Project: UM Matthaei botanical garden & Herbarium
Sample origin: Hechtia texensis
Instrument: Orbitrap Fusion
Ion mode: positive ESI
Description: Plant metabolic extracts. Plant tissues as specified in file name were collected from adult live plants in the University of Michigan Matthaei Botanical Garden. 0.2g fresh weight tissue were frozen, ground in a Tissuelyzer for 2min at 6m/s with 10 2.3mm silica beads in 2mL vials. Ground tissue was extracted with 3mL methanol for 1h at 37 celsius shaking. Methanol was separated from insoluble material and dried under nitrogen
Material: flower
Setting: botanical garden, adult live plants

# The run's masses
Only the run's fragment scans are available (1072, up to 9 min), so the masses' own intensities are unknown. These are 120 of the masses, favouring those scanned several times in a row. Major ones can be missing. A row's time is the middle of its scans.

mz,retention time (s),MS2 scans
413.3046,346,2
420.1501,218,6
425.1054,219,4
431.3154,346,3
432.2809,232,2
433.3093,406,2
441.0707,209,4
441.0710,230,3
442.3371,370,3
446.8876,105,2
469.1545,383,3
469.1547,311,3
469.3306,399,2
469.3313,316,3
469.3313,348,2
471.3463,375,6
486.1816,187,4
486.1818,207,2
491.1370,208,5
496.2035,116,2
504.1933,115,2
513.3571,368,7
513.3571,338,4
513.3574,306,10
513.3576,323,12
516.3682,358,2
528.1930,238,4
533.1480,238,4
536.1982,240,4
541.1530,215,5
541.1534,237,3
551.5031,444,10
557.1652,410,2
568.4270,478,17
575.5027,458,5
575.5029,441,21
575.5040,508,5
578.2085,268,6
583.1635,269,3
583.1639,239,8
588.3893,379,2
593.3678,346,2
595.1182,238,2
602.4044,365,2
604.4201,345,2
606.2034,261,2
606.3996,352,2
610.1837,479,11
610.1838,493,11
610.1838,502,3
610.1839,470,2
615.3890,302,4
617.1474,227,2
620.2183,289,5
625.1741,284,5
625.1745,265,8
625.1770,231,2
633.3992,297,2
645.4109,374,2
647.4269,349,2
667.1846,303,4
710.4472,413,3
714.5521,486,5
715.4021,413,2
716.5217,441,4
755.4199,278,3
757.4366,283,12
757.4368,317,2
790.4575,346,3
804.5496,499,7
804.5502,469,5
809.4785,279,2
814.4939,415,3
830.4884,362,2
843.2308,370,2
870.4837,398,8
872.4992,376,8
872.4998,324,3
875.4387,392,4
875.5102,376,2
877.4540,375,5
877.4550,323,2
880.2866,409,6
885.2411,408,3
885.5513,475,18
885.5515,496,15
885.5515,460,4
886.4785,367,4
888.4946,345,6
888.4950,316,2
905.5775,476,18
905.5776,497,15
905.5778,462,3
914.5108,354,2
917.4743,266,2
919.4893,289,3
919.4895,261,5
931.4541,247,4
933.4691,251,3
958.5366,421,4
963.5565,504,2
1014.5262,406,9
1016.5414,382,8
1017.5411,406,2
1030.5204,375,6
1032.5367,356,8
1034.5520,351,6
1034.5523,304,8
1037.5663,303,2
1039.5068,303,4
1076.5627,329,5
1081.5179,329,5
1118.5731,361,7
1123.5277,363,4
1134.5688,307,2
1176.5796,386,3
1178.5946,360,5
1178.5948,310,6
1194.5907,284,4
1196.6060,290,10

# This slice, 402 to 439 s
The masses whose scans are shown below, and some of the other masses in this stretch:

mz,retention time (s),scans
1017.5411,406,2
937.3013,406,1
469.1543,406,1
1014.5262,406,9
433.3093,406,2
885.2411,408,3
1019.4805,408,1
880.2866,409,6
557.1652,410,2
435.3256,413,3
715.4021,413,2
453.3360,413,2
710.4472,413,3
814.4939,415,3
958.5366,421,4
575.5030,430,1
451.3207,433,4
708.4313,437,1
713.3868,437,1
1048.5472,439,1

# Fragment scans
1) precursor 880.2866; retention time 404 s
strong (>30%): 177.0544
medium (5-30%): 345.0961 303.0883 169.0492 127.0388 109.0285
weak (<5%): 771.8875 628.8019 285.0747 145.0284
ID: Tentatively COc1cc(C=CC(=O)OCC2OC(COC(C)=O)(OC3OC(COC(C)=O)C(O)C(OC(C)=O)C3OC(C)=O)C(OC(=O)C=Cc3ccc(O)c(OC)c3)C2O)ccc1O or a related isomer (C40H46O21, [M+NH4]+). Class: Carboxylic acids and derivatives.
Peak assignments:
- 109.0285 C6H5O2+
- 169.0492 C8H9O4+
- 177.0544 C10H9O3+
- 285.0747 C16H13O5+
- 345.0961 C18H17O7+

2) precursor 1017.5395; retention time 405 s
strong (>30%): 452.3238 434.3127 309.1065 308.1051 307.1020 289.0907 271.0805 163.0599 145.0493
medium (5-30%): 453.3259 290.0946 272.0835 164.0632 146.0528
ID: Best ion formula, uncertain: C50H82NO20+. The selected precursor is its M+1 isotope peak.

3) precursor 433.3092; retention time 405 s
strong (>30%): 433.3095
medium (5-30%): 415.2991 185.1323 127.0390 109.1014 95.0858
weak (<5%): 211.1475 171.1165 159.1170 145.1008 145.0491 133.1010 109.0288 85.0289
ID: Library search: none. Ranked ion formulas (unconfirmed): C22H45N2O4S+ 0.39; C23H46O5P+ 0.09. Precursor loses H2O to 415.2991. Small ions: 171.1165 C13H15+, 159.1170 C12H15+, 145.1008 C11H13+, 133.1010 C10H13+, 109.1014 C8H13+, 109.0288 C6H5O2+, 95.0858 C7H11+, 85.0289 C4H5O2+.

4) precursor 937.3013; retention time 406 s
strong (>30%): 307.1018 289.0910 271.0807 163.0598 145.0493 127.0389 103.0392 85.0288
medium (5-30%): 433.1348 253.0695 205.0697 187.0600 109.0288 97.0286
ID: Likely formula C36H56O28 ([M+H]+, ion C36H57O28+).
Peak assignments:
- 85.0288 C4H5O2+
- 97.0286 C5H5O2+
- 103.0392 C4H7O3+
- 109.0288 C6H5O2+
- 145.0493 C6H9O4+
- 163.0598 C6H11O5+
- 187.0600 C8H11O5+
- 271.0807 C12H15O7+
- 289.0910 C12H17O8+
- 307.1018 C12H19O9+
- 433.1348 C18H25O12+

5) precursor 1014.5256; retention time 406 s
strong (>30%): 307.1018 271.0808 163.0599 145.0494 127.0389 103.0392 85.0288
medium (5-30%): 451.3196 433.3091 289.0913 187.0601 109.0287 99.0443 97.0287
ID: Likely formula C50H76O20 ([M+NH4]+, ion C50H80NO20+). Class: Prenol lipids.
Peak assignments:
- 85.0288 C4H5O2+
- 97.0287 C5H5O2+
- 99.0443 C5H7O2+
- 103.0392 C4H7O3+
- 109.0287 C6H5O2+
- 145.0494 C6H9O4+
- 163.0599 C6H11O5+
- 187.0601 C8H11O5+
- 271.0808 C12H15O7+
- 289.0913 C12H17O8+
- 307.1018 C12H19O9+
- 433.3091 C30H41O2+
- 451.3196 C30H43O3+

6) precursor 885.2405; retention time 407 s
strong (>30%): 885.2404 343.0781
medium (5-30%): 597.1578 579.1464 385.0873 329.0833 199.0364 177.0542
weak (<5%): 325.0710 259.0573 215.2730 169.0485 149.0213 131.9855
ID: Elutes with scan 1, and together they fit one molecule, C40H46O21, as [M+NH4]+ there and [M+Na]+ here. From this scan alone: [M+Na]+ of C40H46O21: COc1cc(C=CC(=O)OCC2OC(COC(C)=O)(OC3OC(COC(C)=O)C(OC(C)=O)C(O)C3OC(C)=O)C(OC(=O)C=Cc3ccc(O)c(OC)c3)C2O)ccc1O, or an isomer much like it.
Peak assignments:
- 149.0213 C6H6NaO3+
- 177.0542 C10H9O3+
- 199.0364 C10H8NaO3+
- 259.0573 C12H12NaO5+
- 329.0833 C12H18NaO9+
- 343.0781 C16H16NaO7+
- 579.1464 C28H28NaO12+
- 885.2404 precursor
Ranked candidates for C40H46O21 [M+Na]+:
- COc1cc(C=CC(=O)OCC2OC(COC(C)=O)(OC3OC(COC(C)=O)C(OC(C)=O)C(O)C3OC(C)=O)C(OC(=O)C=Cc3ccc(O)c(OC)c3)C2O)ccc1O 0.17
- COc1cc(C=CC(=O)OCC2OC(COC(C)=O)(OC3OC(COC(C)=O)C(O)C(OC(C)=O)C3OC(C)=O)C(OC(=O)C=Cc3ccc(O)c(OC)c3)C2O)ccc1O 0.10
- COc1cc(C=CC(=O)OCC2OC(COC(C)=O)(OC3OC(COC(C)=O)C(OC(C)=O)C(OC(C)=O)C3O)C(OC(=O)C=Cc3ccc(O)c(OC)c3)C2O)ccc1O 0.06
- COc1cc(C=CC(=O)OCC2OC(CO)(OC3OC(COC(C)=O)C(OC(C)=O)C(O)C3OC(C)=O)C(OC(=O)C=Cc3ccc(OC(C)=O)c(OC)c3)C2O)ccc1O (in silico) 0.04
- not listed 0.63

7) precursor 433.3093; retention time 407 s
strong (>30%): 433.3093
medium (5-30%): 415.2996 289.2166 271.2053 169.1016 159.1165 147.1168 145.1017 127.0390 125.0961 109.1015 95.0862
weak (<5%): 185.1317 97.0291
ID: Ion formula C30H41O2+; adduct and structure open. This ion alone may not settle the call.
Peak assignments:
- 95.0862 C7H11+
- 97.0291 C5H5O2+
- 109.1015 C8H13+
- 125.0961 C8H13O+
- 145.1017 C11H13+
- 147.1168 C11H15+
- 159.1165 C12H15+
- 169.1016 C13H13+
- 271.2053 C19H27O+
- 289.2166 C19H29O2+
- 415.2996 C30H39O+ loss of H2O
- 433.3093 precursor

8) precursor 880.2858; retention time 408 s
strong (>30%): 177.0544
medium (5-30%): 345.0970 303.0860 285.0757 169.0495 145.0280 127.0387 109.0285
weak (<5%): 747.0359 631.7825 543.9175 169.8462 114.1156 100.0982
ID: Comes out with scan 6, and together they fit one molecule, C40H46O21, as [M+Na]+ there and [M+NH4]+ here. From this scan alone: Tentatively COc1cc(C=CC(=O)OCC2OC(COC(C)=O)(OC3OC(COC(C)=O)C(O)C(OC(C)=O)C3OC(C)=O)C(OC(=O)C=Cc3ccc(O)c(OC)c3)C2O)ccc1O or a related isomer (C40H46O21, [M+NH4]+). Class: Carboxylic acids and derivatives.
Peak assignments:
- 109.0285 C6H5O2+
- 145.0280 C9H5O2+
- 169.0495 C8H9O4+
- 177.0544 C10H9O3+
- 285.0757 C16H13O5+
- 303.0860 C16H15O6+
- 345.0970 C18H17O7+

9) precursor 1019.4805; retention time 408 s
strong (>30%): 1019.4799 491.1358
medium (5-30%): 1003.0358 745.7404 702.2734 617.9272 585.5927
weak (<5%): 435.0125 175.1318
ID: Appears at about the same time as scan 5, and together they fit one molecule, C50H76O20, as [M+NH4]+ there and [M+Na]+ here. That would make the ion C50H76NaO20+.

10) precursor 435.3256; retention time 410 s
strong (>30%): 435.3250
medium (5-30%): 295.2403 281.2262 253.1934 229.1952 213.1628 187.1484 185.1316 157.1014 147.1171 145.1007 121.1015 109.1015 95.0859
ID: Ion formula C30H43O2+; adduct and structure open. This scan alone may not settle the call.
Peak assignments:
- 95.0859 C7H11+
- 109.1015 C8H13+
- 121.1015 C9H13+
- 145.1007 C11H13+
- 147.1171 C11H15+
- 157.1014 C12H13+
- 187.1484 C14H19+
- 229.1952 C17H25+
- 281.2262 C21H29+
- 435.3250 precursor
Ranked candidates for C30H46O4 [M+H-2H2O]+:
- 15-hydroxy-ganoderic acid S, CC(=CCCC(C)C1CC(O)C2(C)C3=CCC4C(C)(CCC(O)C4(C)C)C3=CCC12C)C(=O)O 0.10
- not listed 0.90

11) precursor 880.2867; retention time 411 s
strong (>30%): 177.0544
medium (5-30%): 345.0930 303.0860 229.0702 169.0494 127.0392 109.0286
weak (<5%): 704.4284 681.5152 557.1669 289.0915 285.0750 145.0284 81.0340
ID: Appears at about the same time as scan 6, and together they fit one molecule, C40H46O21, as [M+Na]+ there and [M+NH4]+ here. From this scan alone: Tentatively COc1cc(C=CC(=O)OCC2OC(COC(C)=O)(OC3OC(COC(C)=O)C(O)C(OC(C)=O)C3OC(C)=O)C(OC(=O)C=Cc3ccc(O)c(OC)c3)C2O)ccc1O or a related isomer (C40H46O21, [M+NH4]+). Class: Carboxylic acids and derivatives.
Peak assignments:
- 109.0286 C6H5O2+
- 169.0494 C8H9O4+
- 177.0544 C10H9O3+
- 229.0702 C10H13O6+
- 303.0860 C16H15O6+
- 345.0930 C25H13O2+

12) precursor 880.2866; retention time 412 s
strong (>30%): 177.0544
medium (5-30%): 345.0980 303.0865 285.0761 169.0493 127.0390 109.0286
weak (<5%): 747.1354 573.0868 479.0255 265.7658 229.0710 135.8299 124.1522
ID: Appears at about the same time as scan 6, and together they fit one molecule, C40H46O21, as [M+Na]+ there and [M+NH4]+ here. Without that clue: Tentatively COc1cc(C=CC(=O)OCC2OC(COC(C)=O)(OC3OC(COC(C)=O)C(O)C(OC(C)=O)C3OC(C)=O)C(OC(=O)C=Cc3ccc(O)c(OC)c3)C2O)ccc1O or a related isomer (C40H46O21, [M+NH4]+).
Peak assignments:
- 109.0286 C6H5O2+
- 169.0493 C8H9O4+
- 177.0544 C10H9O3+
- 229.0710 C10H13O6+
- 285.0761 C16H13O5+
- 303.0865 C16H15O6+
- 345.0980 C18H17O7+

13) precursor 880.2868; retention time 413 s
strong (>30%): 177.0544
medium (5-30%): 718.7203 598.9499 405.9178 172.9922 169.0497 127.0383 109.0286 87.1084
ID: Comes out with scan 6, and the two masses fit one molecule, C40H46O21, as [M+Na]+ there and [M+NH4]+ here. Going by this scan only: Tentatively COc1cc(C=CC(=O)OCC2OC(COC(C)=O)(OC3OC(COC(C)=O)C(O)C(OC(C)=O)C3OC(C)=O)C(OC(=O)C=Cc3ccc(O)c(OC)c3)C2O)ccc1O or a related isomer (C40H46O21, [M+NH4]+). Class: Carboxylic acids and derivatives.
Peak assignments:
- 109.0286 C6H5O2+
- 169.0497 C8H9O4+
- 177.0544 C10H9O3+

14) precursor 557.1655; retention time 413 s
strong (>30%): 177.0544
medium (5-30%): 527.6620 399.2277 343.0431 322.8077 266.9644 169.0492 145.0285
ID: Ion formula C28H29O12+; adduct and structure open.
Peak assignments:
- 145.0285 C9H5O2+
- 169.0492 C8H9O4+
- 177.0544 C10H9O3+

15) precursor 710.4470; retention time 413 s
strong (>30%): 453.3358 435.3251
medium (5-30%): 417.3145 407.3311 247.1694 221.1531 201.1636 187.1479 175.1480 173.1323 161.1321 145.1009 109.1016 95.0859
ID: Likely formula C38H60O11 ([M+NH4]+, ion C38H64NO11+). Much of the strong signal is not assigned to this ion.

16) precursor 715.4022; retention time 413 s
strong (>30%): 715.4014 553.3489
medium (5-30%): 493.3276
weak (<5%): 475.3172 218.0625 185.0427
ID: Comes out with scan 15, and together they fit one molecule, C38H60O11, as [M+NH4]+ there and [M+Na]+ here. The ion is then C38H60NaO11+.
Peak assignments:
- 493.3276 C30H46NaO4+
- 553.3489 C32H50NaO6+
- 715.4014 precursor
Ranked candidates for C38H60O11 [M+Na]+:
- Hebelomic Acid A, CC(=O)OC1C(OC(=O)CC(C)(O)CC(=O)O)CC2(C)C3=C(CCC2C1(C)C)C1(C)CCC(C2CCC(C(C)(C)O)OC2O)C1(C)C(O)C3 0.46
- not listed 0.54

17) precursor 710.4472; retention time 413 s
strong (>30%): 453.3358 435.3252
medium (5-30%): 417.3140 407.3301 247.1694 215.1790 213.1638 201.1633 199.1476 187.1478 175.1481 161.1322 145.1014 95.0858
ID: Likely formula C38H60O11 ([M+NH4]+, ion C38H64NO11+).
Peak assignments:
- 95.0858 C7H11+
- 145.1014 C11H13+
- 161.1322 C12H17+
- 175.1481 C13H19+
- 187.1478 C14H19+
- 199.1476 C15H19+
- 201.1633 C15H21+
- 213.1638 C16H21+
- 215.1790 C16H23+
- 247.1694 C16H23O2+
- 407.3301 C29H43O+
- 453.3358 C30H45O3+

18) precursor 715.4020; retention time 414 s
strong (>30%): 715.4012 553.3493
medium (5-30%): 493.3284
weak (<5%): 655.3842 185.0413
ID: Elutes with scan 15, and together they fit one molecule, C38H60O11, as [M+NH4]+ there and [M+Na]+ here. That would make the ion C38H60NaO11+.
Peak assignments:
- 493.3284 C30H46NaO4+
- 553.3493 C32H50NaO6+
- 715.4012 precursor

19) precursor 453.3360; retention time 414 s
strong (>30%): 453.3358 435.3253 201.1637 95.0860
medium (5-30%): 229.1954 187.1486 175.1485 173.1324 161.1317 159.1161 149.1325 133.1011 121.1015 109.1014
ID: Ion formula C30H45O3+; adduct and structure open.
Peak assignments:
- 95.0860 C7H11+
- 109.1014 C8H13+
- 121.1015 C9H13+
- 133.1011 C10H13+
- 149.1325 C11H17+
- 159.1161 C12H15+
- 161.1317 C12H17+
- 173.1324 C13H17+
- 175.1485 C13H19+
- 187.1486 C14H19+
- 201.1637 C15H21+
- 229.1954 C17H25+
- 435.3253 C30H43O2+ loss of H2O
- 453.3358 precursor

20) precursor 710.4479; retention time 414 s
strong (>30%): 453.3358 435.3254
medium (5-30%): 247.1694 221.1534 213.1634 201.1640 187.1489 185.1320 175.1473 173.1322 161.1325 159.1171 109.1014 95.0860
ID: Likely formula C38H60O11 ([M+NH4]+, ion C38H64NO11+). Class: Prenol lipids.
Peak assignments:
- 95.0860 C7H11+
- 109.1014 C8H13+
- 159.1171 C12H15+
- 161.1325 C12H17+
- 173.1322 C13H17+
- 185.1320 C14H17+
- 187.1489 C14H19+
- 201.1640 C15H21+
- 213.1634 C16H21+
- 221.1534 C14H21O2+
- 247.1694 C16H23O2+
- 453.3358 C30H45O3+

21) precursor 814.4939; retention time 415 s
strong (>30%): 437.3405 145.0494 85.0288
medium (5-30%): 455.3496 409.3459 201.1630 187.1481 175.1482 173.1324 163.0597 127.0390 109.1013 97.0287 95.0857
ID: Likely formula C42H68O14 ([M+NH4]+, ion C42H72NO14+).
Peak assignments:
- 85.0288 C4H5O2+
- 95.0857 C7H11+
- 97.0287 C5H5O2+
- 109.1013 C8H13+
- 145.0494 C6H9O4+
- 163.0597 C6H11O5+
- 173.1324 C13H17+
- 175.1482 C13H19+
- 187.1481 C14H19+
- 201.1630 C15H21+
- 409.3459 C29H45O+
- 437.3405 C30H45O2+

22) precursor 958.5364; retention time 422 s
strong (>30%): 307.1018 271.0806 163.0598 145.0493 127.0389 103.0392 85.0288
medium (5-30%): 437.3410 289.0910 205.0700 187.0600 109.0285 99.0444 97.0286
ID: Likely formula C48H76O18 ([M+NH4]+, ion C48H80NO18+).
Peak assignments:
- 85.0288 C4H5O2+
- 97.0286 C5H5O2+
- 99.0444 C5H7O2+
- 103.0392 C4H7O3+
- 109.0285 C6H5O2+
- 145.0493 C6H9O4+
- 163.0598 C6H11O5+
- 187.0600 C8H11O5+
- 205.0700 C8H13O6+
- 271.0806 C12H15O7+
- 289.0910 C12H17O8+
- 307.1018 C12H19O9+
- 437.3410 C30H45O2+

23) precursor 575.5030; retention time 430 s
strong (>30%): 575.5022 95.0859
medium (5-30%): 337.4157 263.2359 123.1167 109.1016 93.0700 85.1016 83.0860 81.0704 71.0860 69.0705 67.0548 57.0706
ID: Likely formula C37H68O5 ([M+H-H2O]+, ion C37H67O4+).
Peak assignments:
- 57.0706 C4H9+
- 67.0548 C5H7+
- 69.0705 C5H9+
- 71.0860 C5H11+
- 81.0704 C6H9+
- 83.0860 C6H11+
- 85.1016 C6H13+
- 93.0700 C7H9+
- 95.0859 C7H11+
- 109.1016 C8H13+
- 123.1167 C9H15+
- 263.2359 C18H31O+
- 575.5022 precursor

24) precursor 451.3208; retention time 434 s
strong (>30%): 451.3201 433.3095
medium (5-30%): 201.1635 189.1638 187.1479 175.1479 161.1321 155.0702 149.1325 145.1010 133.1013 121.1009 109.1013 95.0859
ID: Ion formula C30H43O3+; adduct and structure open.
Peak assignments:
- 95.0859 C7H11+
- 109.1013 C8H13+
- 121.1009 C9H13+
- 133.1013 C10H13+
- 145.1010 C11H13+
- 149.1325 C11H17+
- 155.0702 C8H11O3+
- 161.1321 C12H17+
- 175.1479 C13H19+
- 187.1479 C14H19+
- 189.1638 C14H21+
- 201.1635 C15H21+
- 433.3095 C30H41O2+ loss of H2O
- 451.3201 precursor

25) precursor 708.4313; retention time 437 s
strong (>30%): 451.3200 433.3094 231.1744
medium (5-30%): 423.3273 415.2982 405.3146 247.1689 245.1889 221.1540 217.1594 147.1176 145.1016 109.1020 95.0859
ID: Likely formula C38H58O11 ([M+NH4]+, ion C38H62NO11+).
Peak assignments:
- 95.0859 C7H11+
- 109.1020 C8H13+
- 145.1016 C11H13+
- 147.1176 C11H15+
- 217.1594 C15H21O+
- 221.1540 C14H21O2+
- 231.1744 C16H23O+
- 245.1889 C17H25O+
- 247.1689 C16H23O2+
- 405.3146 C29H41O+
- 423.3273 C29H43O2+
- 451.3200 C30H43O3+

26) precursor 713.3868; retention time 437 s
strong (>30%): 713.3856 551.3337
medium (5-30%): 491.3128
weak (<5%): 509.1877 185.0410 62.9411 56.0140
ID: Comes out with scan 25, and together they fit one molecule, C38H58O11, as [M+NH4]+ there and [M+Na]+ here. So this ion is probably C38H58NaO11+.
Peak assignments:
- 491.3128 C30H44NaO4+
- 551.3337 C32H48NaO6+
- 713.3856 precursor

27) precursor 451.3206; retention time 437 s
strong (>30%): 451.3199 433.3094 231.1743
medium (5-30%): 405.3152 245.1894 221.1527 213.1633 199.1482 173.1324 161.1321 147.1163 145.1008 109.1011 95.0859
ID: Ion formula C30H43O3+; adduct and structure open.
Peak assignments:
- 95.0859 C7H11+
- 109.1011 C8H13+
- 145.1008 C11H13+
- 147.1163 C11H15+
- 161.1321 C12H17+
- 173.1324 C13H17+
- 199.1482 C15H19+
- 213.1633 C16H21+
- 221.1527 C14H21O2+
- 231.1743 C16H23O+
- 245.1894 C17H25O+
- 405.3152 C29H41O+ loss of CH2O2
- 433.3094 C30H41O2+ loss of H2O
- 451.3199 precursor

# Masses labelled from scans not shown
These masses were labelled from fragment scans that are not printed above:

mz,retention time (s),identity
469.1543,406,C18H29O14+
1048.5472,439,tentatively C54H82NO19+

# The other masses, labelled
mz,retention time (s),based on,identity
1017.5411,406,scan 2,perhaps an isotope peak of C50H82NO20+
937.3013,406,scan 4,probably C36H56O28 [M+H]+
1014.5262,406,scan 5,probably C50H76O20 [M+NH4]+
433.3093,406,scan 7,probably C30H41O2+
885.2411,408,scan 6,"COc1cc(C=CC(=O)OCC2OC(COC(C)=O)(OC3OC(COC(C)=O)C(OC(C)=O)C(O)C3OC(C)=O)C(OC(=O)C=Cc3ccc(O)c(OC)c3)C2O)ccc1O or an isomer, C40H46O21 [M+Na]+"
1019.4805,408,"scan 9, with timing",probably [M+Na]+ of the molecule that gives 1014.5262 (C50H76O20)
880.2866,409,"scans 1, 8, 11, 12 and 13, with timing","tentatively COc1cc(C=CC(=O)OCC2OC(COC(C)=O)(OC3OC(COC(C)=O)C(O)C(OC(C)=O)C3OC(C)=O)C(OC(=O)C=Cc3ccc(O)c(OC)c3)C2O)ccc1O or an isomer, C40H46O21 [M+NH4]+, though it may just be [M+NH4]+ of the molecule that gives 885.2411 (C40H46O21)"
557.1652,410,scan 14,C28H29O12+
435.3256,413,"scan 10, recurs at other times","probably C30H43O2+ (perhaps background, or a peak's tail)"
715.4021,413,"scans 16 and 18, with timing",probably [M+Na]+ of the molecule that gives 710.4472 (C38H60O11)
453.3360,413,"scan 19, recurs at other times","C30H45O3+ (perhaps background, or a peak's tail)"
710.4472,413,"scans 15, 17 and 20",probably C38H60O11 [M+NH4]+ (the spectrum may be mixed)
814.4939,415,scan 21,probably C42H68O14 [M+NH4]+
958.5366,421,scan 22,probably C48H76O18 [M+NH4]+
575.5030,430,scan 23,probably C37H68O5 [M+H-H2O]+
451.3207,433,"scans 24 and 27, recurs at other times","C30H43O3+ (perhaps background, or a peak's tail)"
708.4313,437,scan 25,probably C38H58O11 [M+NH4]+
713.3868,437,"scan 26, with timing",probably [M+Na]+ of the molecule that gives 708.4313 (C38H58O11)

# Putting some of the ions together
- At 406 s, 2 masses probably come from one molecule, C50H76O20: 1014.5262 [M+NH4]+ and 1019.4805 [M+Na]+.
- At 413 s, 2 masses probably come from one molecule, C38H60O11: 710.4472 [M+NH4]+ and 715.4021 [M+Na]+.
- At 437 s, 2 masses probably come from one molecule, C38H58O11: 708.4313 [M+NH4]+ and 713.3868 [M+Na]+.